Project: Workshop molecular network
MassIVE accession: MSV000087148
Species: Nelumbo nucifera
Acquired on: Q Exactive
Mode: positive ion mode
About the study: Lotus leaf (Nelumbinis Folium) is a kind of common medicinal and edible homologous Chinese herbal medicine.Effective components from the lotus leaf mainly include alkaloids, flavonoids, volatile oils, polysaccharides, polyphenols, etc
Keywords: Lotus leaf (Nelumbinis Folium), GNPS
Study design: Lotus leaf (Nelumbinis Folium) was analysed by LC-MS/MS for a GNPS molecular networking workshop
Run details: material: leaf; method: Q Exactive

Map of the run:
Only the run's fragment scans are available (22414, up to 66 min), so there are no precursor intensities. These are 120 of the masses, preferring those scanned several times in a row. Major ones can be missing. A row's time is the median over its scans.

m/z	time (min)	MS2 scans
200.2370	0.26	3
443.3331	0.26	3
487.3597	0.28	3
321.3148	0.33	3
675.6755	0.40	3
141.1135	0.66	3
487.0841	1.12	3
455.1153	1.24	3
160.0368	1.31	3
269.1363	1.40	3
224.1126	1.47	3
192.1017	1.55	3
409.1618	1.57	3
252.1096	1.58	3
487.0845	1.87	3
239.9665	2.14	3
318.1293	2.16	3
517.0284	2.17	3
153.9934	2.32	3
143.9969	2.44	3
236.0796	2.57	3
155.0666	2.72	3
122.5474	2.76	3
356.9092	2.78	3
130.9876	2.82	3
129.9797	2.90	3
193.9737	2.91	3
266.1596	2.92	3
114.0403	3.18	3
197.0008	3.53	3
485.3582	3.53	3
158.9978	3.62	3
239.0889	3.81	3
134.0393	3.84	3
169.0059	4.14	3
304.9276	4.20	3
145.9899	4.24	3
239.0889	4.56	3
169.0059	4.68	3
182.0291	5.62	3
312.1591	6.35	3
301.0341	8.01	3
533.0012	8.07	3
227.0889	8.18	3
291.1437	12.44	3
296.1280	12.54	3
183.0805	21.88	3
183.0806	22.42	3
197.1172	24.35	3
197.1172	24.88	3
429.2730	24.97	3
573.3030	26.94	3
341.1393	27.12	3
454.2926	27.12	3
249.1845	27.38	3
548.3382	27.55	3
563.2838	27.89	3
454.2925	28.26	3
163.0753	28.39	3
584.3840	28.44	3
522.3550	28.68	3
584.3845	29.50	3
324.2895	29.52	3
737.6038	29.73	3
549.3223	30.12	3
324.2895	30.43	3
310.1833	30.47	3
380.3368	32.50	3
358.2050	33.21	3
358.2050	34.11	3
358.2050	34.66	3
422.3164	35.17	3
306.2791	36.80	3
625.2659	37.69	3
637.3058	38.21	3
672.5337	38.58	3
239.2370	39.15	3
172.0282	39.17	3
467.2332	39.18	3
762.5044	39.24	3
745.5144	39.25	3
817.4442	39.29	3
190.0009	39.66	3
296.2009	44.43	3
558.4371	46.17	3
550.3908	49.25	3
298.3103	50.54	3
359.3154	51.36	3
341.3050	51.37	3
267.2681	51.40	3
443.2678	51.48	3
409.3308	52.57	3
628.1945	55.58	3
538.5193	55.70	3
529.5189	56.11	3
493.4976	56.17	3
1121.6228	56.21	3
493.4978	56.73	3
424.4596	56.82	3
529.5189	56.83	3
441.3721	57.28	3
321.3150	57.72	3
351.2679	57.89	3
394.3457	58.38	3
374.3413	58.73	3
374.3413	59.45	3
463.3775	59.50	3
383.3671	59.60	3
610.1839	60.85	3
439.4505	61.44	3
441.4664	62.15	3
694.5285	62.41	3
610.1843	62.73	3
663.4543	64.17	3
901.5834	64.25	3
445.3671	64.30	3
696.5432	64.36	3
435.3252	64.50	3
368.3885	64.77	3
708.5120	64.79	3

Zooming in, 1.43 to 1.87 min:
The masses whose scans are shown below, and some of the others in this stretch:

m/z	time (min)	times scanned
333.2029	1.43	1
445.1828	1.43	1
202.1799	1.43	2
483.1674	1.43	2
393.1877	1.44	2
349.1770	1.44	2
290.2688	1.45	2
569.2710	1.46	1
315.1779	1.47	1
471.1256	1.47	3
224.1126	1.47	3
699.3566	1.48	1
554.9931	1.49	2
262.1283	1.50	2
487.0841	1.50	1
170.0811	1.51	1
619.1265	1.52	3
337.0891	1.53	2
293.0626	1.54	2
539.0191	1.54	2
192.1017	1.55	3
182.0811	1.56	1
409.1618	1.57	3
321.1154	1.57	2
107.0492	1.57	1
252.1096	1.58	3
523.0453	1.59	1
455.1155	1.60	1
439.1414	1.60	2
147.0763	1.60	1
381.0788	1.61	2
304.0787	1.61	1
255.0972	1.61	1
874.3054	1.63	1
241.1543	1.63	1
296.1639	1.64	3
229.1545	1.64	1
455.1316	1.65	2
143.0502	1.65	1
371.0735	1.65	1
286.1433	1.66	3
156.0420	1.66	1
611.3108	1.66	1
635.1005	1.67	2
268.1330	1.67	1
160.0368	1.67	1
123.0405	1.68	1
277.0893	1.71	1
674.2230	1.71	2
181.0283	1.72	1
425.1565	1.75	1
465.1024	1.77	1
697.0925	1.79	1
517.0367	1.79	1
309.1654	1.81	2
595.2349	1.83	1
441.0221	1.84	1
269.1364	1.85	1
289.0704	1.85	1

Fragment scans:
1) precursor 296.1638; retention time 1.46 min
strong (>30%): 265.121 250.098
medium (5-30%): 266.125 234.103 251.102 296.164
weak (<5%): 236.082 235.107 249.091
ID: Composition C19H22NO2+; not identified further.

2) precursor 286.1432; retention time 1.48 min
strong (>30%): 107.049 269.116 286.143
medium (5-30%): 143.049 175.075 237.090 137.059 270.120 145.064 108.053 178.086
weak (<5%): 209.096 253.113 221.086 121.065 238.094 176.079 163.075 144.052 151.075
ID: Coclaurine, C17H19NO3, [M+H]+, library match (level 2). SMILES c1c(O)c(OC)cc2c1C(Cc1ccc(O)cc1)NCC2.
Peaks:
286.143 precursor
209.096 C15H13O+ loss of C2H7NO2
178.086 C10H12NO2+
175.075 C11H11O2+
163.075 C10H11O2+
151.075 C9H11O2+
145.064 C10H9O+
143.049 C10H7O+
137.059 C8H9O2+
121.065 C8H9O+
107.049 C7H7O+ hydroxybenzyl

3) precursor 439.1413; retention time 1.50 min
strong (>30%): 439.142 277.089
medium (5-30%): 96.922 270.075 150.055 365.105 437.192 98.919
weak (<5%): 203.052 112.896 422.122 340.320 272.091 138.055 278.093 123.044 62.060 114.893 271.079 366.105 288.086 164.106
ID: Ion C15H28NaO13+, likely [M+Na]+ of C15H28O13; structure open.

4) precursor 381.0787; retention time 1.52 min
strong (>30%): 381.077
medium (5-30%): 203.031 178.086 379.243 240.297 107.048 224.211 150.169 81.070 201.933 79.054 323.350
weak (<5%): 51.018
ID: Tentative composition C15H18NaO10+. This scan alone may not settle the call.

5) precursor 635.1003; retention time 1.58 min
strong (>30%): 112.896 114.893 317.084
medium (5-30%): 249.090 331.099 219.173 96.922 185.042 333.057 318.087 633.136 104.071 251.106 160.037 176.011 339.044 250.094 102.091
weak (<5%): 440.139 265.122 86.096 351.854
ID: Fragments with one fitting formula: 104.071 C4H10NO2+, 102.091 C5H12NO+.

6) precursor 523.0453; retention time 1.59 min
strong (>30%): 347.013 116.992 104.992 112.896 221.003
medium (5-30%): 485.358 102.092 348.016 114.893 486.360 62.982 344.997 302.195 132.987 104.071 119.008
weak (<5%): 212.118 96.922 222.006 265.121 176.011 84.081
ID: Precursor loses C6H8O6 to 347.013. Fragments with one fitting formula: 104.071 C4H10NO2+, 102.092 C5H12NO+.

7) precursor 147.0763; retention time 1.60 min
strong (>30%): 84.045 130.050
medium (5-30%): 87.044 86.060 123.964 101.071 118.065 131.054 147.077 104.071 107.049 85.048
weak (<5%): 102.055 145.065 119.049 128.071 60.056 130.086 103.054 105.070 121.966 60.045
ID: Likely Glutamine, NC(=O)CCC(N)C(=O)O (C5H10N2O3, [M+H]+). Estimated probability 0.85. Class: Carboxylic acids and derivatives.
Chance of each structure for C5H10N2O3 [M+H]+:
Glutamine, NC(=O)CCC(N)C(=O)O: 0.85
something else: 0.15
Peaks:
147.077 precursor
130.050 C5H8NO3+ loss of NH3
104.071 C4H10NO2+ loss of HNCO
102.055 C4H8NO2+ loss of CH3NO
101.071 C4H9N2O+ loss of CH2O2
87.044 C4H7O2+ loss of CH4N2O
86.060 C4H8NO+ loss of CH3NO2
84.045 C4H6NO+ loss of CH5NO2

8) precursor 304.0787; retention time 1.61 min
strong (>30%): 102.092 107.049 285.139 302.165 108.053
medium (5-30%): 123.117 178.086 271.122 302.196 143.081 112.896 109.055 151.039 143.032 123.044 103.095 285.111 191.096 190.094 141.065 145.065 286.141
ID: Fragments with one fitting formula: 151.039 C8H7O3+, 143.081 C6H11N2O2+, 123.044 C7H7O2+, 107.049 C7H7O+, 102.092 C5H12NO+.

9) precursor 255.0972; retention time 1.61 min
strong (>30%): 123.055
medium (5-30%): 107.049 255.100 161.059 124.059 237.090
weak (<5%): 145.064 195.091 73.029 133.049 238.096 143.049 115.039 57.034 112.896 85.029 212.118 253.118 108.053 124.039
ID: [M]+ of C11H15N2O5. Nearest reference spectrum Nicotinamide riboside, c1c(C(N)=O)ccc[n+]1C1OC(CO)C(O)C1O; the fit is partial, so an isomer is as likely. Class: Organic oxygen compounds / Organooxygen compounds.
Peaks:
255.100 precursor
133.049 C5H9O4+
123.055 C6H7N2O+
115.039 C5H7O3+
85.029 C4H5O2+
73.029 C3H5O2+
57.034 C3H5O+

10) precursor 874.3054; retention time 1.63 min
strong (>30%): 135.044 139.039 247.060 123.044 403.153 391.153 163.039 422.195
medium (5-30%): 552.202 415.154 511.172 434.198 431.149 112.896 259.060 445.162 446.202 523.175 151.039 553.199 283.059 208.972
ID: Fragments with one fitting formula: 139.039 C7H7O3+, 123.044 C7H7O2+.

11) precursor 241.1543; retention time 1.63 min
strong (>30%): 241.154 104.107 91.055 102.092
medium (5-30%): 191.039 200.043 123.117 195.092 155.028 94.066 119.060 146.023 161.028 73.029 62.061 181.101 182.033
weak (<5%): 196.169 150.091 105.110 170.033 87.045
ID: Tentative composition C12H21N2O3+. Estimated probability 0.64.
Peaks:
241.154 precursor
150.091 C9H12NO+ loss of C3H9NO2
123.117 C9H15+
119.060 C7H7N2+
104.107 C5H14NO+
102.092 C5H12NO+
94.066 C6H8N+
91.055 C7H7+
87.045 C4H7O2+
73.029 C3H5O2+
62.061 C2H8NO+

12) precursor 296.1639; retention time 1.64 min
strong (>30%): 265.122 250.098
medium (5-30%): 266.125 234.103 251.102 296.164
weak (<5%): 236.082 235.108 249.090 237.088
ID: Composition C19H22NO2+; not identified further.

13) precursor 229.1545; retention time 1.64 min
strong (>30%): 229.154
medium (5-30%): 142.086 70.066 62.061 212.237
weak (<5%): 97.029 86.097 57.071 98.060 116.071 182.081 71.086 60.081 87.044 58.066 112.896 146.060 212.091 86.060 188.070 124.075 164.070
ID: Ion C11H21N2O3+, likely [M+H]+ of C11H20N2O3; structure open. Estimated probability 0.79.
Peaks:
229.154 precursor
142.086 C7H12NO2+ loss of C4H9NO
124.075 C7H10NO+
116.071 C5H10NO2+
98.060 C5H8NO+
97.029 C5H5O2+
87.044 C4H7O2+
86.097 C5H12N+
86.060 C4H8NO+
71.086 C5H11+
70.066 C4H8N+
62.061 C2H8NO+
60.081 C3H10N+
58.066 C3H8N+
57.071 C4H9+

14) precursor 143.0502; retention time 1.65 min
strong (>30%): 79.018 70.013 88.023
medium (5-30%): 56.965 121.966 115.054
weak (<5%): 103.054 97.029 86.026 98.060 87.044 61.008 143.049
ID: Fragments with one fitting formula: 115.054 C9H7+.

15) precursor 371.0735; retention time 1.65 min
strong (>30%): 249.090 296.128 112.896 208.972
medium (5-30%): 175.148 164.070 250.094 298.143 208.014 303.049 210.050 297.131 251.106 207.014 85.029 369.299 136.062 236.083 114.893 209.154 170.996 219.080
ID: Fragments with one fitting formula: 136.062 C5H6N5+, 85.029 C4H5O2+.

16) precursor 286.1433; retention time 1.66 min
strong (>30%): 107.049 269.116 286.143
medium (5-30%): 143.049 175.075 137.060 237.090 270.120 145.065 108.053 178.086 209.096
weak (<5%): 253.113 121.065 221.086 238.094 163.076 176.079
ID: C17H19NO3, seen as [M+H]+. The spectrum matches Coclaurine, COc1cc2c(cc1O)C(Cc1ccc(O)cc1)NCC2 (MSI level 2).
Peaks:
286.143 precursor
237.090 C16H13O2+
209.096 C15H13O+ loss of C2H7NO2
178.086 C10H12NO2+
175.075 C11H11O2+
163.076 C10H11O2+
145.065 C10H9O+
143.049 C10H7O+
137.060 C8H9O2+
121.065 C8H9O+
107.049 C7H7O+ hydroxybenzyl

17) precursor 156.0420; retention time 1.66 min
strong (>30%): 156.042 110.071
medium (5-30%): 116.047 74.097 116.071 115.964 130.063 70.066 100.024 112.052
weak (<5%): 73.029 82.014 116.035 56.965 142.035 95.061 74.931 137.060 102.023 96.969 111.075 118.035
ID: Precursor loses CO2 to 112.052. Fragments with one fitting formula: 73.029 C3H5O2+.

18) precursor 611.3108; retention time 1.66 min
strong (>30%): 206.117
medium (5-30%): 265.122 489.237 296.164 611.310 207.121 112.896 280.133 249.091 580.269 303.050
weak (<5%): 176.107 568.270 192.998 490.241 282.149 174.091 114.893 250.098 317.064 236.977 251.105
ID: Ion C37H43N2O6+, likely [M+H]+ of C37H42N2O6; structure open. Estimated probability 0.93. Class: Isoquinolines and derivatives.
Peaks:
611.310 precursor
580.269 C36H38NO6+ loss of CH5N
568.270 C35H38NO6+ loss of C2H5N
296.164 C19H22NO2+
280.133 C18H18NO2+
265.122 C18H17O2+
249.091 C17H13O2+
206.117 C12H16NO2+
176.107 C11H14NO+

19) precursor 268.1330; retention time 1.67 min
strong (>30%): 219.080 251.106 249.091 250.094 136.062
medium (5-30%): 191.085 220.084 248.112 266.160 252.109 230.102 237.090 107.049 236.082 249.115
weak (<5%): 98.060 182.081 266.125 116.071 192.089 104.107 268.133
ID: Composition C17H18NO2+; not identified further. Estimated probability 1.00.
Peaks:
268.133 precursor
251.106 C17H15O2+ loss of NH3
219.080 C16H11O+
191.085 C15H11+ loss of C2H7NO2
116.071 C5H10NO2+
107.049 C7H7O+
98.060 C5H8NO+

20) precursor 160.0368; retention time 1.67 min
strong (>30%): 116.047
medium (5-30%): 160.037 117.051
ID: Ion C7H7NNaO2+, likely [M+Na]+ of C7H7NO2; structure open. Estimated probability 0.83.
Chance of each structure for C7H7NO2 [M+Na]+:
3-Methylpicolinic acid, Cc1cccnc1C(=O)O: 0.08
6-methylpyridine-2-carboxylic acid, Cc1cccc(C(=O)O)n1: 0.05
something else: 0.87
Peaks:
160.037 precursor
116.047 C6H7NNa+ loss of CO2

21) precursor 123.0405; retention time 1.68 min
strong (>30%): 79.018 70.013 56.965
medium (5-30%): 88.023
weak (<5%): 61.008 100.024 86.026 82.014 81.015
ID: Probably not a sample metabolite as such: magnesium adduct ion, MgC4H7N2O+. Estimated probability 0.75.

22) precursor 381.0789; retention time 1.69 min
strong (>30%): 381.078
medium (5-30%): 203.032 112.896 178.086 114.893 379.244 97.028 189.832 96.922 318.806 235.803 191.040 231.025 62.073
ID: Tentative composition C15H18NaO10+. This scan alone may not settle the call.

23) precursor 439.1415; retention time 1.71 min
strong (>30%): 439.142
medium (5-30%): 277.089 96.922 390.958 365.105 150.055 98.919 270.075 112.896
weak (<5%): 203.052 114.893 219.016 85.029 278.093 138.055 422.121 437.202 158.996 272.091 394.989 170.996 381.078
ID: Ion C15H28NaO13+, likely [M+Na]+ of C15H28O13; structure open.

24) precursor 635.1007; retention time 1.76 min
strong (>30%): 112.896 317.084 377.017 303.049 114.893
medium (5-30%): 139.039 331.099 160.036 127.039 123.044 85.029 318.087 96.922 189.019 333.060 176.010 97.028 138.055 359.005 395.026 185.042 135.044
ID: Fragments with one fitting formula: 139.039 C7H7O3+, 127.039 C6H7O3+, 123.044 C7H7O2+, 97.028 C5H5O2+, 85.029 C4H5O2+.

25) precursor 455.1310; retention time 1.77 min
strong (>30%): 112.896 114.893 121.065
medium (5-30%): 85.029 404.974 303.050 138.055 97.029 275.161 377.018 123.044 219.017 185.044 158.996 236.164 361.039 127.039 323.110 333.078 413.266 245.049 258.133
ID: Tentative composition C22H24NaO9+.

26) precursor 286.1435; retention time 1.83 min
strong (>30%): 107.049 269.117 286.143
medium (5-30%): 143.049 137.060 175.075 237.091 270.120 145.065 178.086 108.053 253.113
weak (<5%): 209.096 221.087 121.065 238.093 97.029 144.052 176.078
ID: Neutral formula C17H19NO3 ([M+H]+); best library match Coclaurine, SMILES COc1cc2c(cc1O)C(Cc1ccc(O)cc1)NCC2.
Peaks:
286.143 precursor
237.091 C16H13O2+
209.096 C15H13O+ loss of C2H7NO2
178.086 C10H12NO2+
175.075 C11H11O2+
145.065 C10H9O+
143.049 C10H7O+
137.060 C8H9O2+
121.065 C8H9O+
107.049 C7H7O+ hydroxybenzyl

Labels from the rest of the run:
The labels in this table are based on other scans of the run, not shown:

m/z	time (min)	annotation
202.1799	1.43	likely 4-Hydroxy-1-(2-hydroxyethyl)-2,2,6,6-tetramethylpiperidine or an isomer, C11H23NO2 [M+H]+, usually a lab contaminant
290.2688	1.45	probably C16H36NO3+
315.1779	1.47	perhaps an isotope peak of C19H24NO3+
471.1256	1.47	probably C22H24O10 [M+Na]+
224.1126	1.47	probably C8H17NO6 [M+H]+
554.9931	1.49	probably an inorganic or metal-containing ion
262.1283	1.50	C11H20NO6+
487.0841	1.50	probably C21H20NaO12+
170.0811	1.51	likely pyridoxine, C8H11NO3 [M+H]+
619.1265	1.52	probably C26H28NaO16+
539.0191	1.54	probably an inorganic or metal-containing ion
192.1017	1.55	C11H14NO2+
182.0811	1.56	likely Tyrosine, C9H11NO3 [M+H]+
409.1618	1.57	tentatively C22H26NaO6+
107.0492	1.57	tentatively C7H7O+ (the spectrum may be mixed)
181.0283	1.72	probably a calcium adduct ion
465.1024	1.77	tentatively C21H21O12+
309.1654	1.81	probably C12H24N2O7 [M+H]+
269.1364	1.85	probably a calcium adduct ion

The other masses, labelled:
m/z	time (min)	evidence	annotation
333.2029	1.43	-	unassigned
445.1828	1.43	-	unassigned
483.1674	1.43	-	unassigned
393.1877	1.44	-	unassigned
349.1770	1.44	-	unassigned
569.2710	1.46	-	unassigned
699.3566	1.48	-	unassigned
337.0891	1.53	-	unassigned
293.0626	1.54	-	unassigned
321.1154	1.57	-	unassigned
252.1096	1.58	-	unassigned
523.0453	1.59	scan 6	unassigned
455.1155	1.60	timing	probably [M+K]+ of the molecule that gives 439.1414 (C15H28O13)
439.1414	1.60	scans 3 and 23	probably C15H28O13 [M+Na]+
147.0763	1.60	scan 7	likely Glutamine, C5H10N2O3 [M+H]+
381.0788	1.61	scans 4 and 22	tentatively C15H18NaO10+
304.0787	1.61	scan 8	unassigned
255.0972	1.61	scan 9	tentatively Nicotinamide riboside or an isomer, C11H15N2O5 [M]+
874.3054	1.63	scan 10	unassigned
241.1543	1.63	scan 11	tentatively C12H21N2O3+
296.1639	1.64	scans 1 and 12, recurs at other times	probably C19H22NO2+ (perhaps background, or a peak's tail)
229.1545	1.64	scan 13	probably C11H20N2O3 [M+H]+
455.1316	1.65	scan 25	tentatively C22H24NaO9+
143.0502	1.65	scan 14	unassigned
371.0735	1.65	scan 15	unassigned
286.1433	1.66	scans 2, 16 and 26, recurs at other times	putatively Coclaurine, C17H19NO3 [M+H]+ (perhaps background, or a peak's tail)
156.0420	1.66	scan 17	unassigned
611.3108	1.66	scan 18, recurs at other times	probably C37H42N2O6 [M+H]+ (perhaps background, or a peak's tail)
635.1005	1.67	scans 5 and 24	unassigned
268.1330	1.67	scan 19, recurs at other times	C17H18NO2+ (perhaps background, or a peak's tail)
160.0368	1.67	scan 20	probably C7H7NO2 [M+Na]+
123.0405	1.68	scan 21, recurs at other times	probably a magnesium adduct ion (perhaps background, or a peak's tail)
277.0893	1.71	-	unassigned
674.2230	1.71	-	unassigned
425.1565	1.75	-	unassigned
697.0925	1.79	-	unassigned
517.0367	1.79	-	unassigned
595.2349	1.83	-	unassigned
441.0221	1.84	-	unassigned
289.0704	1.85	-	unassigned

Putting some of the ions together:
- At 1.60 min, 2 masses probably come from one molecule, C15H28O13: 439.1414 [M+Na]+ and 455.1155 [M+K]+.